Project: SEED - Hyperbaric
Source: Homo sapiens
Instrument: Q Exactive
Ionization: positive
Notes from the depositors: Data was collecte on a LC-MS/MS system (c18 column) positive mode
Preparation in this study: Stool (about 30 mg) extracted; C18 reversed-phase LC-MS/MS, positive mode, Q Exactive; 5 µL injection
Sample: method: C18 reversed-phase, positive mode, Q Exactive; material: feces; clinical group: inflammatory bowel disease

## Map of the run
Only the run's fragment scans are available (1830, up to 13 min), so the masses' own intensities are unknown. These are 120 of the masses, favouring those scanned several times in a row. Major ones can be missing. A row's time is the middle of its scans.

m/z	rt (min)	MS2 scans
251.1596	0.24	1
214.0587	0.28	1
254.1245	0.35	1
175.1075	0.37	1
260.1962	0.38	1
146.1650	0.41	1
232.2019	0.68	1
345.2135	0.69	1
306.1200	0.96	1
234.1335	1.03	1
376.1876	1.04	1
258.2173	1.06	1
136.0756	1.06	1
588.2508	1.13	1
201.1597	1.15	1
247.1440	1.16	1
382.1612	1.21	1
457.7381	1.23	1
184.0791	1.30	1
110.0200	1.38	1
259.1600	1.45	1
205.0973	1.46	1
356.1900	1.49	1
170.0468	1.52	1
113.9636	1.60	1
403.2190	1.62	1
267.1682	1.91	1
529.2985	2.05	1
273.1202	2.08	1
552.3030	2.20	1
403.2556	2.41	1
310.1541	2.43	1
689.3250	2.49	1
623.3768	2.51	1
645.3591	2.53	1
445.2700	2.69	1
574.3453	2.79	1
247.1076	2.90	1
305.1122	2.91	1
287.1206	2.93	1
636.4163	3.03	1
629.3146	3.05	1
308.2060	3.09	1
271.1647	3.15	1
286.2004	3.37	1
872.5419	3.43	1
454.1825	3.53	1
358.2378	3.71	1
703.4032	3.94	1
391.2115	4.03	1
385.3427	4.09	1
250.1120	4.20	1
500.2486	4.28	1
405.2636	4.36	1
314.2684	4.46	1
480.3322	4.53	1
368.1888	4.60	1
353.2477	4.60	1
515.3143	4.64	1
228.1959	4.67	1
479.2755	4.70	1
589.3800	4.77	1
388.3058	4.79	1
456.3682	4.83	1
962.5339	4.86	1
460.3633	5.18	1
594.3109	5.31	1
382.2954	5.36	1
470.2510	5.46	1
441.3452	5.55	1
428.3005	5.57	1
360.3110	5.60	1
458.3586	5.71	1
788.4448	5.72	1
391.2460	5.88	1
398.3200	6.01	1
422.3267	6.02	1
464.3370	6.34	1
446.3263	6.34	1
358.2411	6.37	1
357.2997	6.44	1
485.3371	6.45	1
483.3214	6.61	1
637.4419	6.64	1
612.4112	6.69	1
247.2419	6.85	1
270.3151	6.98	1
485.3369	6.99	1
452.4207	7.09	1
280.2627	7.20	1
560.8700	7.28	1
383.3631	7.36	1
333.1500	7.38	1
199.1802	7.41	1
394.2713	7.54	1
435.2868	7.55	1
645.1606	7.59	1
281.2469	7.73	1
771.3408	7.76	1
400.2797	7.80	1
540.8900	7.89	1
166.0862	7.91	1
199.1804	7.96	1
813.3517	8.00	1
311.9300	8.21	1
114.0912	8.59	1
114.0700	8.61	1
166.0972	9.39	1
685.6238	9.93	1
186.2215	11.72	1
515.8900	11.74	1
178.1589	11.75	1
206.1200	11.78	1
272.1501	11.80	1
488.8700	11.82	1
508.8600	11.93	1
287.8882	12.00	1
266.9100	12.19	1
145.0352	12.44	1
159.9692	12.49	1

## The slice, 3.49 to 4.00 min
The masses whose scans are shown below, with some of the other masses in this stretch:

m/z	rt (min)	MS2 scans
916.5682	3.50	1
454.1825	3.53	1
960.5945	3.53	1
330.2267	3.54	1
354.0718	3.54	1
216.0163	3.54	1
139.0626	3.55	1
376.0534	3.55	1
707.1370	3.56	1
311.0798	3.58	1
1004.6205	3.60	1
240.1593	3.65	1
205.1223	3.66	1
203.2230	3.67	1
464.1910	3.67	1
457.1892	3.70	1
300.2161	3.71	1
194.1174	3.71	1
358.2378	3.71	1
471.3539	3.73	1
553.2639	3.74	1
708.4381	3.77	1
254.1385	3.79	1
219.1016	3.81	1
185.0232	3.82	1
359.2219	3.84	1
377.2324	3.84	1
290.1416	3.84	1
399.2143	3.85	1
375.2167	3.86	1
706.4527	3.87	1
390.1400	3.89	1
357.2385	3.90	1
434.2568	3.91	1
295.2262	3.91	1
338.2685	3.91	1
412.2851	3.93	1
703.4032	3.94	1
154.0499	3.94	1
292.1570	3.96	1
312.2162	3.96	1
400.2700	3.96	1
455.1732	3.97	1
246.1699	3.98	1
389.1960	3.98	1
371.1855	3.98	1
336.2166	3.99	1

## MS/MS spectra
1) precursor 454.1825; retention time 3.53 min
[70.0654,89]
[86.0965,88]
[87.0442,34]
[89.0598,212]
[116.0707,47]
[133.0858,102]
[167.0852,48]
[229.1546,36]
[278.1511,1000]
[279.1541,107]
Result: Best ion formula, uncertain: C23H29NNaO7+. Another ion of the same compound would help confirm this. Estimated probability 0.63.
Assigned peaks: 70.0654 = C4H8N+ | 86.0965 = C5H12N+ | 89.0598 = C4H9O2+ | 116.0707 = C5H10NO2+ | 133.0858 = C6H13O3+ | 167.0852 = C13H11+ | 278.1511 = C17H21NNaO+

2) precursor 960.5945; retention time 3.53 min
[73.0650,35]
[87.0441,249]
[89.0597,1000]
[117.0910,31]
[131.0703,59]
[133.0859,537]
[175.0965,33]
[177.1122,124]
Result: Likely OCCOCCOCCOCCOCCOCCOCCOCCOCCOCCOCCOCCOCCOCCOCCOCCOCCOCCOCCOCCOCCO (C42H86O22, [M+NH4]+). Estimated probability 0.77. Class: Organooxygen compounds.
Assigned peaks: 87.0441 = C4H7O2+ | 89.0597 = C4H9O2+ | 131.0703 = C6H11O3+ | 133.0859 = C6H13O3+ | 177.1122 = C8H17O4+
Candidates for C42H86O22 [M+NH4]+, with the chance of each: OCCOCCOCCOCCOCCOCCOCCOCCOCCOCCOCCOCCOCCOCCOCCOCCOCCOCCOCCOCCOCCO, p=0.77 | none of these, p=0.23

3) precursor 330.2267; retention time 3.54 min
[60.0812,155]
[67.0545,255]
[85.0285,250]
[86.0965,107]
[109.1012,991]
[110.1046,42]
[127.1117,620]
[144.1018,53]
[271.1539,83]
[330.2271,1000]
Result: Likely formula C17H31NO5 ([M+H]+, ion C17H32NO5+). Estimated probability 0.90.
Assigned peaks: 60.0812 = C3H10N+ | 67.0545 = C5H7+ | 85.0285 = C4H5O2+ | 86.0965 = C5H12N+ | 109.1012 = C8H13+ | 127.1117 = C8H15O+ | 144.1018 = C7H14NO2+ | 271.1539 = C14H23O5+ loss of C3H9N | 330.2271 = C17H32NO5+ (precursor)

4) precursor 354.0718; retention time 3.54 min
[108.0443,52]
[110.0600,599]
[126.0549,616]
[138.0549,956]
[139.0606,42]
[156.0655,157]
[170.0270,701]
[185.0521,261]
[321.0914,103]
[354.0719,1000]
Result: Neutral formula C15H13F2N3O3S ([M+H]+); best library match 4'-O-Demethyl pantoprazole sulfide, SMILES COc1c(CSc2nc3ccc(OC(F)F)cc3[nH]2)[nH]ccc1=O.
Assigned peaks: 108.0443 = C6H6NO+ | 110.0600 = C6H8NO+ | 126.0549 = C6H8NO2+ | 138.0549 = C7H8NO2+ | 170.0270 = C7H8NO2S+ | 185.0521 = C8H7F2N2O+ | 321.0914 = C15H13F2N3O3+• | 354.0719 = C15H14F2N3O3S+ (precursor)

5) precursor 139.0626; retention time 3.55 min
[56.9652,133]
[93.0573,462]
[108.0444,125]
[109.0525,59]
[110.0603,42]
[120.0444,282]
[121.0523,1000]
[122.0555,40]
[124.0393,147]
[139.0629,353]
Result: Losses from the precursor: H2O to 121.0523, CH2O2 to 93.0573. Low-mass fragments fit 124.0393 C6H6NO2+, 108.0444 C6H6NO+.

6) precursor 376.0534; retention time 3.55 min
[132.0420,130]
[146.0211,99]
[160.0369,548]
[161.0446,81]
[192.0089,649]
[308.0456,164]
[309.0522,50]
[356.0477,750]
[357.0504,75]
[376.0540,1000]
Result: Elutes with scan 4, and the two masses fit one molecule, C15H13F2N3O3S, as [M+H]+ there and [M+Na]+ here. Likely 4'-O-Demethyl pantoprazole sulfide, COc1c(CSc2nc3ccc(OC(F)F)cc3[nH]2)[nH]ccc1=O (C15H13F2N3O3S, [M+Na]+). Estimated probability 0.76. Class: Benzimidazoles.
Assigned peaks: 132.0420 = C6H7NNaO+ | 146.0211 = C6H5NNaO2+ | 160.0369 = C7H7NNaO2+ | 161.0446 = C7H8NNaO2+• | 356.0477 = C15H12FN3NaO3S+ loss of HF | 376.0540 = C15H13F2N3NaO3S+ (precursor)
Candidates for C15H13F2N3O3S [M+Na]+, with the chance of each: 4'-O-Demethyl pantoprazole sulfide, COc1c(CSc2nc3ccc(OC(F)F)cc3[nH]2)[nH]ccc1=O, p=0.76 | COc1c[nH]c(CSc2nc3ccc(OC(F)F)cc3[nH]2)cc1=O (in silico), p=0.03 | none of these, p=0.21

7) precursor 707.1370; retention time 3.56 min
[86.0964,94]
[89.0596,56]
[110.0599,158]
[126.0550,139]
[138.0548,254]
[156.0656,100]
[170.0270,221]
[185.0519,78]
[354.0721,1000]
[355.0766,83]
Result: Elutes with scan 4, and together they fit one molecule, C15H13F2N3O3S, as [M+H]+ there and [2M+H]+ here. Tentatively 4'-O-Demethyl pantoprazole sulfide, COc1c(CSc2nc3ccc(OC(F)F)cc3[nH]2)[nH]ccc1=O (C15H13F2N3O3S, [2M+H]+). Another ion of the same compound would help confirm this. Estimated probability 0.64.
Assigned peaks: 86.0964 = C5H12N+ | 110.0599 = C6H8NO+ | 126.0550 = C6H8NO2+ | 138.0548 = C7H8NO2+

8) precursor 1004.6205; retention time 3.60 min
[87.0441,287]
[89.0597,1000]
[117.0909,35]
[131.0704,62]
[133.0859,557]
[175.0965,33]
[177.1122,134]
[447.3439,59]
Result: Likely OCCOCCOCCOCCOCCOCCOCCOCCOCCOCCOCCOCCOCCOCCOCCOCCOCCOCCOCCOCCOCCOCCO (C44H90O23, [M+NH4]+). Estimated probability 0.75. Class: Organooxygen compounds.
Assigned peaks: 87.0441 = C4H7O2+ | 89.0597 = C4H9O2+ | 131.0704 = C6H11O3+ | 133.0859 = C6H13O3+ | 177.1122 = C8H17O4+
Candidates for C44H90O23 [M+NH4]+, with the chance of each: OCCOCCOCCOCCOCCOCCOCCOCCOCCOCCOCCOCCOCCOCCOCCOCCOCCOCCOCCOCCOCCOCCO, p=0.75 | none of these, p=0.25

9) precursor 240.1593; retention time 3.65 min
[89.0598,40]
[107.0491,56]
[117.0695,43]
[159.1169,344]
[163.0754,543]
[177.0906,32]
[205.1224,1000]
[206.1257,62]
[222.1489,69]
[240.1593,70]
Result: Likely 2-Hydroxyibuprofen, CC(C(=O)O)c1ccc(CC(C)(C)O)cc1 (C13H18O3, [M+NH4]+). Estimated probability 0.82. Class: Phenylpropanoic acids.
Assigned peaks: 107.0491 = C7H7O+ | 117.0695 = C9H9+ | 159.1169 = C12H15+ | 163.0754 = C10H11O2+ | 205.1224 = C13H17O2+ loss of H2O + NH3 | 222.1489 = C13H20NO2+ loss of H2O | 240.1593 = C13H22NO3+ (precursor)
Candidates for C13H18O3 [M+NH4]+, with the chance of each: 2-Hydroxyibuprofen, CC(C(=O)O)c1ccc(CC(C)(C)O)cc1, p=0.82 | none of these, p=0.18

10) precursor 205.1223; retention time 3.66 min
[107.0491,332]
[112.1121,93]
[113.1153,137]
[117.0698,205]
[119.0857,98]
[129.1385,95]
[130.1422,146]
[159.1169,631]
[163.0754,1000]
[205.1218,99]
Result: Appears at about the same time as scan 9, and the two masses fit one molecule, C13H18O3, as [M+NH4]+ there and [M+H-H2O]+ here. C13H18O3, seen as [M+H-H2O]+; assigned to 2-Hydroxyibuprofen, CC(C(=O)O)c1ccc(CC(C)(C)O)cc1. Estimated probability 0.91. Class: Phenylpropanoic acids.
Assigned peaks: 107.0491 = C7H7O+ loss of C6H10O | 117.0698 = C9H9+ loss of C4H8O2 | 119.0857 = C9H11+ loss of C4H6O2 | 159.1169 = C12H15+ loss of CH2O2 | 163.0754 = C10H11O2+ loss of C3H6 | 205.1218 = C13H17O2+ (precursor)
Candidates for C13H18O3 [M+H-H2O]+, with the chance of each: 2-Hydroxyibuprofen, CC(C(=O)O)c1ccc(CC(C)(C)O)cc1, p=0.91 | 1-Hydroxyibuprofen, CC(C(=O)O)c1ccc(C(O)C(C)C)cc1, p=0.03 | none of these, p=0.06

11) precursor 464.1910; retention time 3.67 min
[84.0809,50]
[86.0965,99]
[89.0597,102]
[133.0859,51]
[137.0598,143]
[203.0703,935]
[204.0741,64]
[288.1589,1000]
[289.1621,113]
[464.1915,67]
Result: Likely formula C23H29NO9 ([M+H]+, ion C23H30NO9+). Estimated probability 0.97. Class: Organooxygen compounds.
Assigned peaks: 84.0809 = C5H10N+ | 86.0965 = C5H12N+ | 89.0597 = C4H9O2+ | 133.0859 = C6H13O3+ | 137.0598 = C8H9O2+ | 203.0703 = C12H11O3+ | 288.1589 = C17H22NO3+ | 464.1915 = C23H30NO9+ (precursor)
Candidates for C23H29NO9 [M+H]+, with the chance of each: COc1cc(C=CC=CC(=O)N2CCCCC2)ccc1OC1OC(C(=O)O)C(O)C(O)C1O (in silico), p=0.21 | COc1ccc(C=CC=CC(=O)N2CCCCC2)cc1OC1OC(C(=O)O)C(O)C(O)C1O (in silico), p=0.03 | none of these, p=0.76

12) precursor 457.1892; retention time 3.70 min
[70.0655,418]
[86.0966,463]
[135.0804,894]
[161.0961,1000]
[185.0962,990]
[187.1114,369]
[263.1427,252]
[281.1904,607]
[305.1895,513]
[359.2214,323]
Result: Low-mass fragments fit 135.0804 C9H11O+, 86.0966 C5H12N+, 70.0655 C4H8N+.

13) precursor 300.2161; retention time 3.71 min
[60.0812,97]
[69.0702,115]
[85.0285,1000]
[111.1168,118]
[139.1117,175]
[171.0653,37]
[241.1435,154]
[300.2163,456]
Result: acylcarnitine; CAR 9:1; C16H29NO4; [M+H]+. Double-bond position and branching are not determined.
Assigned peaks: 60.0812 = C3H10N+ | 69.0702 = C5H9+ | 85.0285 = C4H5O2+ | 111.1168 = C8H15+ | 139.1117 = C9H15O+ | 241.1435 = C13H21O4+ loss of C3H9N | 300.2163 = C16H30NO4+ (precursor)

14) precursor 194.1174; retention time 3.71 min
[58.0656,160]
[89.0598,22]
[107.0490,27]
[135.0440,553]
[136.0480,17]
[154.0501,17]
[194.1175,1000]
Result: Tentatively (4-carboxyphenyl)methyl-trimethylazanium, C[N+](C)(C)Cc1ccc(C(=O)O)cc1 (C11H16NO2, [M]+). Estimated probability 0.58.
Assigned peaks: 58.0656 = C3H8N+ | 107.0490 = C7H7O+ loss of C4H9NO | 135.0440 = C8H7O2+ loss of C3H9N | 194.1175 = C11H16NO2+ (precursor)
Candidates for C11H16NO2 [M]+, with the chance of each: (4-carboxyphenyl)methyl-trimethylazanium, C[N+](C)(C)Cc1ccc(C(=O)O)cc1, p=0.58 | (3-carboxyphenyl)methyl-trimethylazanium, C[N+](C)(C)Cc1cccc(C(=O)O)c1, p=0.06 | none of these, p=0.36

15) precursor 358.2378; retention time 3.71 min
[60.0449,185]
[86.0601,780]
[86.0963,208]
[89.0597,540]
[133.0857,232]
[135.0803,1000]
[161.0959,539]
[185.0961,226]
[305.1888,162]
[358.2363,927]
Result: Likely formula C22H31NO3 ([M+H]+, ion C22H32NO3+). Estimated probability 0.84. Class: Steroids and steroid derivatives.
Assigned peaks: 60.0449 = C2H6NO+ | 86.0601 = C4H8NO+ | 86.0963 = C5H12N+ | 135.0803 = C9H11O+ | 161.0959 = C11H13O+ | 185.0961 = C13H13O+ | 358.2363 = C22H32NO3+ (precursor)
Candidates for C22H31NO3 [M+H]+, with the chance of each: CC1CC2C(C(O)CC3(C)C(C(=O)CN)CCC23)C2(C)C=CC(=O)C=C12 (in silico), p=0.19 | none of these, p=0.81

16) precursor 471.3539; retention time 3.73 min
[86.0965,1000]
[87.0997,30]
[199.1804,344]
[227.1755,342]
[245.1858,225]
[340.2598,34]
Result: Likely formula C24H46N4O5 ([M+H]+, ion C24H47N4O5+). Estimated probability 0.99.
Assigned peaks: 86.0965 = C5H12N+ | 199.1804 = C11H23N2O+ | 227.1755 = C12H23N2O2+ | 245.1858 = C12H25N2O3+

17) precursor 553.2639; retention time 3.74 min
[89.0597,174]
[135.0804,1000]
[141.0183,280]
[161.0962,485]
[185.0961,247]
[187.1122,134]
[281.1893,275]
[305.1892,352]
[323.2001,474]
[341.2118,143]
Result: Likely formula C28H40O11 ([M+H]+, ion C28H41O11+). Estimated probability 0.78. Class: Steroids and steroid derivatives.
Assigned peaks: 89.0597 = C4H9O2+ | 135.0804 = C9H11O+ | 141.0183 = C6H5O4+ | 161.0962 = C11H13O+ | 185.0961 = C13H13O+ | 187.1122 = C13H15O+ | 281.1893 = C20H25O+ | 323.2001 = C22H27O2+ | 341.2118 = C22H29O3+
Candidates for C28H40O11 [M+H]+, with the chance of each: CC1CC2C(C(O)CC3(C)C2CCC3(O)C(O)COC2OC(C(=O)O)C(O)C(O)C2O)C2(C)C=CC(=O)C=C12 (in silico), p=0.16 | none of these, p=0.84

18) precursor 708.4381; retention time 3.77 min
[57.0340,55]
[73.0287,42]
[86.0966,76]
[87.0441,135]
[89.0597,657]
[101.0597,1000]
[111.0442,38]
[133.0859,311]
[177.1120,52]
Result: Likely formula C31H62O16 ([M+NH4]+, ion C31H66NO16+). Estimated probability 0.86.
Assigned peaks: 57.0340 = C3H5O+ | 73.0287 = C3H5O2+ | 87.0441 = C4H7O2+ | 89.0597 = C4H9O2+ | 101.0597 = C5H9O2+ | 133.0859 = C6H13O3+ | 177.1120 = C8H17O4+
Candidates for C31H62O16 [M+NH4]+, with the chance of each: CCOC(=O)CCOCCOCCOCCOCCOCCOCCOCCOCCOCCOCCOCCOCCOCCO (in silico), p=0.14 | OCCOCCOCCOCCOCCOCCOCCOCCOCCOCCOCCOCCOCCOCCOCC1CO1, p=0.04 | CCC(=O)OCCOCCOCCOCCOCCOCCOCCOCCOCCOCCOCCOCCOCCOCCO (in silico), p=0.03 | none of these, p=0.79

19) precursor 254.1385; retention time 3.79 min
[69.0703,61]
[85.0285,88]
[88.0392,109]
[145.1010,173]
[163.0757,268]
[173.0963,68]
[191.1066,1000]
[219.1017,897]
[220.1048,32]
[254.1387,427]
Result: C13H16O4, seen as [M+NH4]+; assigned to Ibuprofen carboxy acid, CC(Cc1ccc(C(C)C(=O)O)cc1)C(=O)O. Estimated probability 0.91. Class: Phenylpropanoic acids.
Assigned peaks: 69.0703 = C5H9+ | 85.0285 = C4H5O2+ | 145.1010 = C11H13+ | 163.0757 = C10H11O2+ loss of C3H9NO2 | 173.0963 = C12H13O+ | 191.1066 = C12H15O2+ loss of CH5NO2 | 219.1017 = C13H15O3+ loss of H2O + NH3 | 254.1387 = C13H20NO4+ (precursor)
Candidates for C13H16O4 [M+NH4]+, with the chance of each: Ibuprofen carboxy acid, CC(Cc1ccc(C(C)C(=O)O)cc1)C(=O)O, p=0.91 | none of these, p=0.09

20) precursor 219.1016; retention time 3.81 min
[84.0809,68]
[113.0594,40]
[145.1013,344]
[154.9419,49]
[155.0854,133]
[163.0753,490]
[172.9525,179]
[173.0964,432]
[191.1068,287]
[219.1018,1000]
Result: Elutes with scan 19, and the two masses fit one molecule, C13H16O4, as [M+NH4]+ there and [M+H-H2O]+ here. That would make the ion C13H15O3+.
Assigned peaks: 113.0594 = C6H9O2+ | 145.1013 = C11H13+ loss of C2H2O3 | 155.0854 = C12H11+ loss of CH2O2 + H2O | 163.0753 = C10H11O2+ loss of C3H4O | 173.0964 = C12H13O+ loss of CH2O2 | 191.1068 = C12H15O2+ loss of CO | 219.1018 = C13H15O3+ (precursor)

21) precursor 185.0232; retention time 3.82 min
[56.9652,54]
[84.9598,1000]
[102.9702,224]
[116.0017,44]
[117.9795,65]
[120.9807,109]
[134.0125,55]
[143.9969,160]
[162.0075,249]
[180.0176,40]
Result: Likely calcium adduct ion: CaC5H9N2O3+. Estimated probability 0.93.

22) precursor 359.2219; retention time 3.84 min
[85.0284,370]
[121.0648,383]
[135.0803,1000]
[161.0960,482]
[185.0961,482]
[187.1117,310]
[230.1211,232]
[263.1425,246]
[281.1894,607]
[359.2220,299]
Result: Low-mass fragments fit 135.0803 C9H11O+, 121.0648 C8H9O+, 85.0284 C4H5O2+.

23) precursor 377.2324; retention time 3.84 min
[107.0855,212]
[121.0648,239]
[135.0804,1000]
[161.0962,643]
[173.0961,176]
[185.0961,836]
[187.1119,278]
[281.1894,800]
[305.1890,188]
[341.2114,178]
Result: Level 3: related to the [M+H]+ ion of 20beta-Dihydroprednisolone, CC12C=CC(=O)C=C1CCC1C2C(O)CC2(C)C1CCC2(O)C(O)CO, with +CH2 (+14.0157 Da). (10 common, 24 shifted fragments) That gives C22H32O5 ([M+H]+). Likely change: one more CH2 (methylated form or homolog). Treat the relationship as a lead only.
Assigned peaks: 107.0855 = C8H11+ | 121.0648 = C8H9O+ | 135.0804 = C9H11O+ | 161.0962 = C11H13O+ | 173.0961 = C12H13O+ | 185.0961 = C13H13O+ | 187.1119 = C13H15O+ | 281.1894 = C20H25O+ | 305.1890 = C22H25O+

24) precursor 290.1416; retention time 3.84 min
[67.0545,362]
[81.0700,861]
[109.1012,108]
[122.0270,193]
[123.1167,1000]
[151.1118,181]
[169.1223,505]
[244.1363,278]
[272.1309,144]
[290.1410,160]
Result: Likely formula C13H23NO4S ([M+H]+, ion C13H24NO4S+). Estimated probability 0.80. Class: Carboxylic acids and derivatives.
Assigned peaks: 67.0545 = C5H7+ | 81.0700 = C6H9+ | 109.1012 = C8H13+ | 122.0270 = C3H8NO2S+ | 123.1167 = C9H15+ | 151.1118 = C10H15O+ | 169.1223 = C10H17O2+ | 244.1363 = C12H22NO2S+ loss of CH2O2 | 272.1309 = C13H22NO3S+ loss of H2O | 290.1410 = C13H24NO4S+ (precursor)

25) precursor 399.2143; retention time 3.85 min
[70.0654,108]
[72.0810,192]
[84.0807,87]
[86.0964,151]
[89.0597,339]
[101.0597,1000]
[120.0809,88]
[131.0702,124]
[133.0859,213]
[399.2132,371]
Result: Comes out with scan 23, and the two masses fit one molecule, C22H32O5, as [M+H]+ there and [M+Na]+ here. Without that clue: Low-mass fragments fit 133.0859 C6H13O3+, 131.0702 C6H11O3+, 120.0809 C8H10N+, 101.0597 C5H9O2+, 89.0597 C4H9O2+, 86.0964 C5H12N+, 84.0807 C5H10N+, 72.0810 C4H10N+, 70.0654 C4H8N+.

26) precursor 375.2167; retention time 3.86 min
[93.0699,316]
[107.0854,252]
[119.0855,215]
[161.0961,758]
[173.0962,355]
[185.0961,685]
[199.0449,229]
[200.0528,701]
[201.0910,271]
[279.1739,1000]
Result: Likely formula C22H30O5 ([M+H]+, ion C22H31O5+). Estimated probability 0.97. Class: Steroids and steroid derivatives.
Assigned peaks: 93.0699 = C7H9+ | 107.0854 = C8H11+ | 119.0855 = C9H11+ | 161.0961 = C11H13O+ | 173.0962 = C12H13O+ | 185.0961 = C13H13O+ | 201.0910 = C13H13O2+ | 279.1739 = C20H23O+
Candidates for C22H30O5 [M+H]+, with the chance of each: CC1CC2C(C(=O)CC3(C)C2CCC3(O)C(O)CO)C2(C)C=CC(=O)C=C12, p=0.25 | CC1=CC(=O)C=C2CCC3C(C(O)CC4(C)C3CCC4(O)C(=O)CO)C12C, p=0.06 | none of these, p=0.69

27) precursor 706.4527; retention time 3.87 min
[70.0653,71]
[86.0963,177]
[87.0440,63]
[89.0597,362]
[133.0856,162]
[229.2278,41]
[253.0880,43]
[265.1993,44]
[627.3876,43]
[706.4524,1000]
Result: Low-mass fragments fit 89.0597 C4H9O2+, 87.0440 C4H7O2+, 86.0963 C5H12N+, 70.0653 C4H8N+.

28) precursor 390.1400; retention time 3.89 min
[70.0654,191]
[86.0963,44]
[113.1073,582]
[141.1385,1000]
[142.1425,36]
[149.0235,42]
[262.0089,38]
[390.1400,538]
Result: Tentatively 7-hydroxyprochlorperazine, CN1CCN(CCCN2c3ccc(O)cc3Sc3ccc(Cl)cc32)CC1 (C20H24ClN3OS, [M+H]+). Estimated probability 0.58. Class: Benzothiazines.
Assigned peaks: 70.0654 = C4H8N+ | 86.0963 = C5H12N+ | 113.1073 = C6H13N2+ | 141.1385 = C8H17N2+ | 390.1400 = C20H25ClN3OS+ (precursor)
Candidates for C20H24ClN3OS [M+H]+, with the chance of each: 7-hydroxyprochlorperazine, CN1CCN(CCCN2c3ccc(O)cc3Sc3ccc(Cl)cc32)CC1, p=0.58 | CN1CCN(CCCN2c3ccccc3[S+]([O-])c3ccc(Cl)cc32)CC1, p=0.08 | none of these, p=0.34

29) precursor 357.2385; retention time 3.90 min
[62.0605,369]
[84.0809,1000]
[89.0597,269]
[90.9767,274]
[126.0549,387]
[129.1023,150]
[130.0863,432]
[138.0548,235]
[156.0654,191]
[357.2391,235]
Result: Likely formula C18H32N2O5 ([M+H]+, ion C18H33N2O5+). Estimated probability 0.86. Class: Carboxylic acids and derivatives.
Assigned peaks: 62.0605 = C2H8NO+ | 84.0809 = C5H10N+ | 126.0549 = C6H8NO2+ | 129.1023 = C6H13N2O+ | 130.0863 = C6H12NO2+ | 138.0548 = C7H8NO2+ | 156.0654 = C7H10NO3+ | 357.2391 = C18H33N2O5+ (precursor)

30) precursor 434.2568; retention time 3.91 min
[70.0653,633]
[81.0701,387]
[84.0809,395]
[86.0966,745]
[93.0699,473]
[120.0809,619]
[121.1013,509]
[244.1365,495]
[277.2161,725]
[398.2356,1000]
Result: Likely formula C21H39NO6S ([M+H]+, ion C21H40NO6S+). Estimated probability 0.92.
Assigned peaks: 70.0653 = C4H8N+ | 81.0701 = C6H9+ | 84.0809 = C5H10N+ | 86.0966 = C5H12N+ | 93.0699 = C7H9+ | 120.0809 = C8H10N+ | 121.1013 = C9H13+ | 244.1365 = C12H22NO2S+ | 277.2161 = C18H29O2+ | 398.2356 = C21H36NO4S+ loss of 2 H2O

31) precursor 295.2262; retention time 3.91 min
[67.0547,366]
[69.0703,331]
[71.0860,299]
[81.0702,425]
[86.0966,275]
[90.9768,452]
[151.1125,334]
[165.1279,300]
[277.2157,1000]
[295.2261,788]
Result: Losses from the precursor: H2O to 277.2157. Low-mass fragments fit 165.1279 C11H17O+, 86.0966 C5H12N+, 81.0702 C6H9+, 71.0860 C5H11+, 69.0703 C5H9+, 67.0547 C5H7+.

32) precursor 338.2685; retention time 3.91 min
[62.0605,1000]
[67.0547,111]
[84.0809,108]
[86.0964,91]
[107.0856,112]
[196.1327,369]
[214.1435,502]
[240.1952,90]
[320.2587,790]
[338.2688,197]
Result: A weak lead: NAE 18:3;O, C20H35NO3, [M+H]+. Estimated probability 0.69.
Assigned peaks: 62.0605 = C2H8NO+ | 67.0547 = C5H7+ | 84.0809 = C5H10N+ | 86.0964 = C5H12N+ | 107.0856 = C8H11+ | 196.1327 = C11H18NO2+ | 214.1435 = C11H20NO3+ | 240.1952 = C14H26NO2+ loss of C6H10O | 320.2587 = C20H34NO2+ loss of H2O | 338.2688 = C20H36NO3+ (precursor)

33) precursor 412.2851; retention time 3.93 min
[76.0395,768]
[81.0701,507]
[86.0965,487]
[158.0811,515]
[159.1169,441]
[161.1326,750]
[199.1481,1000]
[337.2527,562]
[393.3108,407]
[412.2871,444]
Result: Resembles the [M+H-2H2O]+ spectrum of Glycoursodeoxycholic acid (CC(CCC(=O)NCC(=O)O)C1CCC2C3C(O)CC4CC(O)CCC4(C)C3CCC12C, m/z 414.3003); the precursor differs by -H2. 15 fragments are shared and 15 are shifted. That gives C26H38NO3+. The scaffold is a hypothesis.
Assigned peaks: 76.0395 = C2H6NO2+ | 81.0701 = C6H9+ | 158.0811 = C7H12NO3+ | 159.1169 = C12H15+ | 161.1326 = C12H17+ | 199.1481 = C15H19+ | 337.2527 = C24H33O+ loss of C2H5NO2 | 412.2871 = C26H38NO3+ (precursor)

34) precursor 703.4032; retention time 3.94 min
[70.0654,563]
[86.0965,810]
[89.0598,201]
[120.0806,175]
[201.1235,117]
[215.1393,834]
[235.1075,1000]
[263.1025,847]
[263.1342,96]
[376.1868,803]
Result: Low-mass fragments fit 120.0806 C8H10N+, 89.0598 C4H9O2+, 86.0965 C5H12N+, 70.0654 C4H8N+.

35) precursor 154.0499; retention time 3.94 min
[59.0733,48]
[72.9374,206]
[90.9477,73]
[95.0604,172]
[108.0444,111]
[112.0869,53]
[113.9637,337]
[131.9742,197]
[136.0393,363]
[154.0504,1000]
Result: Tentatively 5-Aminosalicylic acid, Nc1ccc(O)c(C(=O)O)c1 or a related isomer (C7H7NO3, [M+H]+).

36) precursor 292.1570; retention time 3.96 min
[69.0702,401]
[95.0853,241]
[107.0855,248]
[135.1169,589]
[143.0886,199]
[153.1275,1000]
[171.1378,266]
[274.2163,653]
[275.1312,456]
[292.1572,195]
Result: Composition C13H26NO4S+; not identified further. Estimated probability 0.99. Class: Carboxylic acids and derivatives.
Assigned peaks: 69.0702 = C5H9+ | 95.0853 = C7H11+ | 107.0855 = C8H11+ | 135.1169 = C10H15+ | 143.0886 = C8H15S+ | 153.1275 = C10H17O+ | 171.1378 = C10H19O2+ | 275.1312 = C13H23O4S+ loss of NH3 | 292.1572 = C13H26NO4S+ (precursor)

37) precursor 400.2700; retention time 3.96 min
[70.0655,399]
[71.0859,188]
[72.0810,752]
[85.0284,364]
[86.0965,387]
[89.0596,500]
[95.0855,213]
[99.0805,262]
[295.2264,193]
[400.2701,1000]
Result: Lipid: CAR 14:2;O2 (C21H37NO6, [M+H]+).
Assigned peaks: 70.0655 = C4H8N+ | 71.0859 = C5H11+ | 72.0810 = C4H10N+ | 85.0284 = C4H5O2+ | 86.0965 = C5H12N+ | 95.0855 = C7H11+ | 99.0805 = C6H11O+ | 295.2264 = C18H31O3+ | 400.2701 = C21H38NO6+ (precursor)

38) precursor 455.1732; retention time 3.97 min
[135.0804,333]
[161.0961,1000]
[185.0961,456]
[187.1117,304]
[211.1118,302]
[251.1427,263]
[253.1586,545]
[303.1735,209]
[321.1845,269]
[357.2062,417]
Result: Likely formula C22H30O8S ([M+H]+, ion C22H31O8S+). Estimated probability 0.96. Class: Steroids and steroid derivatives.
Assigned peaks: 135.0804 = C9H11O+ | 161.0961 = C11H13O+ | 185.0961 = C13H13O+ | 187.1117 = C13H15O+ | 211.1118 = C15H15O+ | 251.1427 = C18H19O+ | 253.1586 = C18H21O+ | 357.2062 = C22H29O4+ loss of H2O4S
Candidates for C22H30O8S [M+H]+, with the chance of each: CC1CC2C(C(O)CC3(C)C2CCC3(O)C(=O)COS(=O)(=O)O)C2(C)C=CC(=O)C=C12 (in silico), p=0.15 | none of these, p=0.85

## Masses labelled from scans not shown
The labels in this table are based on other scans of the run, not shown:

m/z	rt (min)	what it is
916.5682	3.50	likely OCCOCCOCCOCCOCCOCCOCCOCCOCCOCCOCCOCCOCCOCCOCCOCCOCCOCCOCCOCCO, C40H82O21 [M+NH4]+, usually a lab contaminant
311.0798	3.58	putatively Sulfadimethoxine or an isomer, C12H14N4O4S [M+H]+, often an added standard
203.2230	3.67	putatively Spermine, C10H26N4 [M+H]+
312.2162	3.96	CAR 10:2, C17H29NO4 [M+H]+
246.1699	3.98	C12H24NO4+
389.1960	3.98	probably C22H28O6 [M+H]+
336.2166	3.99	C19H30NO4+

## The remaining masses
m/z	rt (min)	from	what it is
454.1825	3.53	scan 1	tentatively C23H29NNaO7+
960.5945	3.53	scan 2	likely OCCOCCOCCOCCOCCOCCOCCOCCOCCOCCOCCOCCOCCOCCOCCOCCOCCOCCOCCOCCOCCO, C42H86O22 [M+NH4]+, usually a lab contaminant
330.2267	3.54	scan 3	probably C17H31NO5 [M+H]+
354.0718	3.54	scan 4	putatively 4'-O-Demethyl pantoprazole sulfide, C15H13F2N3O3S [M+H]+
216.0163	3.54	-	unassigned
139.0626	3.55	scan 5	unassigned
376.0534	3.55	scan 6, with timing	probably [M+Na]+ of the molecule that gives 354.0718 (putatively 4'-O-Demethyl pantoprazole sulfide)
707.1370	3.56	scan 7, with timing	probably [2M+H]+ of the molecule that gives 354.0718 (putatively 4'-O-Demethyl pantoprazole sulfide)
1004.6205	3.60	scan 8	likely OCCOCCOCCOCCOCCOCCOCCOCCOCCOCCOCCOCCOCCOCCOCCOCCOCCOCCOCCOCCOCCOCCO, C44H90O23 [M+NH4]+, usually a lab contaminant
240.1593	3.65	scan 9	likely 2-Hydroxyibuprofen, C13H18O3 [M+NH4]+
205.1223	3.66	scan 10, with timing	probably [M+H-H2O]+ of the molecule that gives 240.1593 (likely 2-Hydroxyibuprofen)
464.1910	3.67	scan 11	probably C23H29NO9 [M+H]+
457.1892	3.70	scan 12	unassigned
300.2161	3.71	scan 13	CAR 9:1, C16H29NO4 [M+H]+
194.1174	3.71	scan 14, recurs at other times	tentatively (4-carboxyphenyl)methyl-trimethylazanium, C11H16NO2 [M]+, usually a lab contaminant (perhaps background, or a peak's tail)
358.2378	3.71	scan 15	probably C22H31NO3 [M+H]+
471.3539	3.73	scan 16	probably C24H46N4O5 [M+H]+
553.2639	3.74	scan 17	probably C28H40O11 [M+H]+
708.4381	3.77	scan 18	probably C31H62O16 [M+NH4]+
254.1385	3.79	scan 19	Ibuprofen carboxy acid, C13H16O4 [M+NH4]+
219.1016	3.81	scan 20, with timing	probably [M+H-H2O]+ of the molecule that gives 254.1385 (Ibuprofen carboxy acid)
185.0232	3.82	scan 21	probably a calcium adduct ion
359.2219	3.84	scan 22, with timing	probably [M+H-H2O]+ of the molecule that gives 377.2324 (C22H32O5)
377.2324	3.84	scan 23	probably C22H32O5 [M+H]+
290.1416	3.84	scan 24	probably C13H23NO4S [M+H]+
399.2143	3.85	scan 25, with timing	probably [M+Na]+ of the molecule that gives 377.2324 (C22H32O5)
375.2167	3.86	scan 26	probably C22H30O5 [M+H]+
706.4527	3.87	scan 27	unassigned
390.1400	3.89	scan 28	tentatively 7-hydroxyprochlorperazine, C20H24ClN3OS [M+H]+
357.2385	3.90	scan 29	probably C18H32N2O5 [M+H]+
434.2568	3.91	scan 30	probably C21H39NO6S [M+H]+
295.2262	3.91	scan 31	unassigned
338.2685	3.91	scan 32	tentatively NAE 18:3;O, C20H35NO3 [M+H]+
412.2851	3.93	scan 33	C26H38NO3+
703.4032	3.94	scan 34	unassigned
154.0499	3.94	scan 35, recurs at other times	tentatively 5-Aminosalicylic acid or an isomer, C7H7NO3 [M+H]+ (perhaps background, or a peak's tail)
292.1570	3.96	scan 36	C13H26NO4S+
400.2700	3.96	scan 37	CAR 14:2;O2, C21H37NO6 [M+H]+
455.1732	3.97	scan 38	probably C22H30O8S [M+H]+
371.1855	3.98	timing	probably [M+H-H2O]+ of the molecule that gives 389.1960 (C22H28O6)

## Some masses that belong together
- At 3.54 min, 3 masses probably come from one molecule, putatively 4'-O-Demethyl pantoprazole sulfide (C15H13F2N3O3S): 354.0718 [M+H]+, 376.0534 [M+Na]+ and 707.1370 [2M+H]+.
- At 3.65 min, 2 masses probably come from one molecule, likely 2-Hydroxyibuprofen (C13H18O3): 240.1593 [M+NH4]+ and 205.1223 [M+H-H2O]+.
- At 3.79 min, 2 masses probably come from one molecule, Ibuprofen carboxy acid (C13H16O4): 254.1385 [M+NH4]+ and 219.1016 [M+H-H2O]+.
- At 3.84 min, 3 masses probably come from one molecule, C22H32O5: 377.2324 [M+H]+, 399.2143 [M+Na]+ and 359.2219 [M+H-H2O]+.
- At 3.98 min, 2 masses probably come from one molecule, C22H28O6: 389.1960 [M+H]+ and 371.1855 [M+H-H2O]+.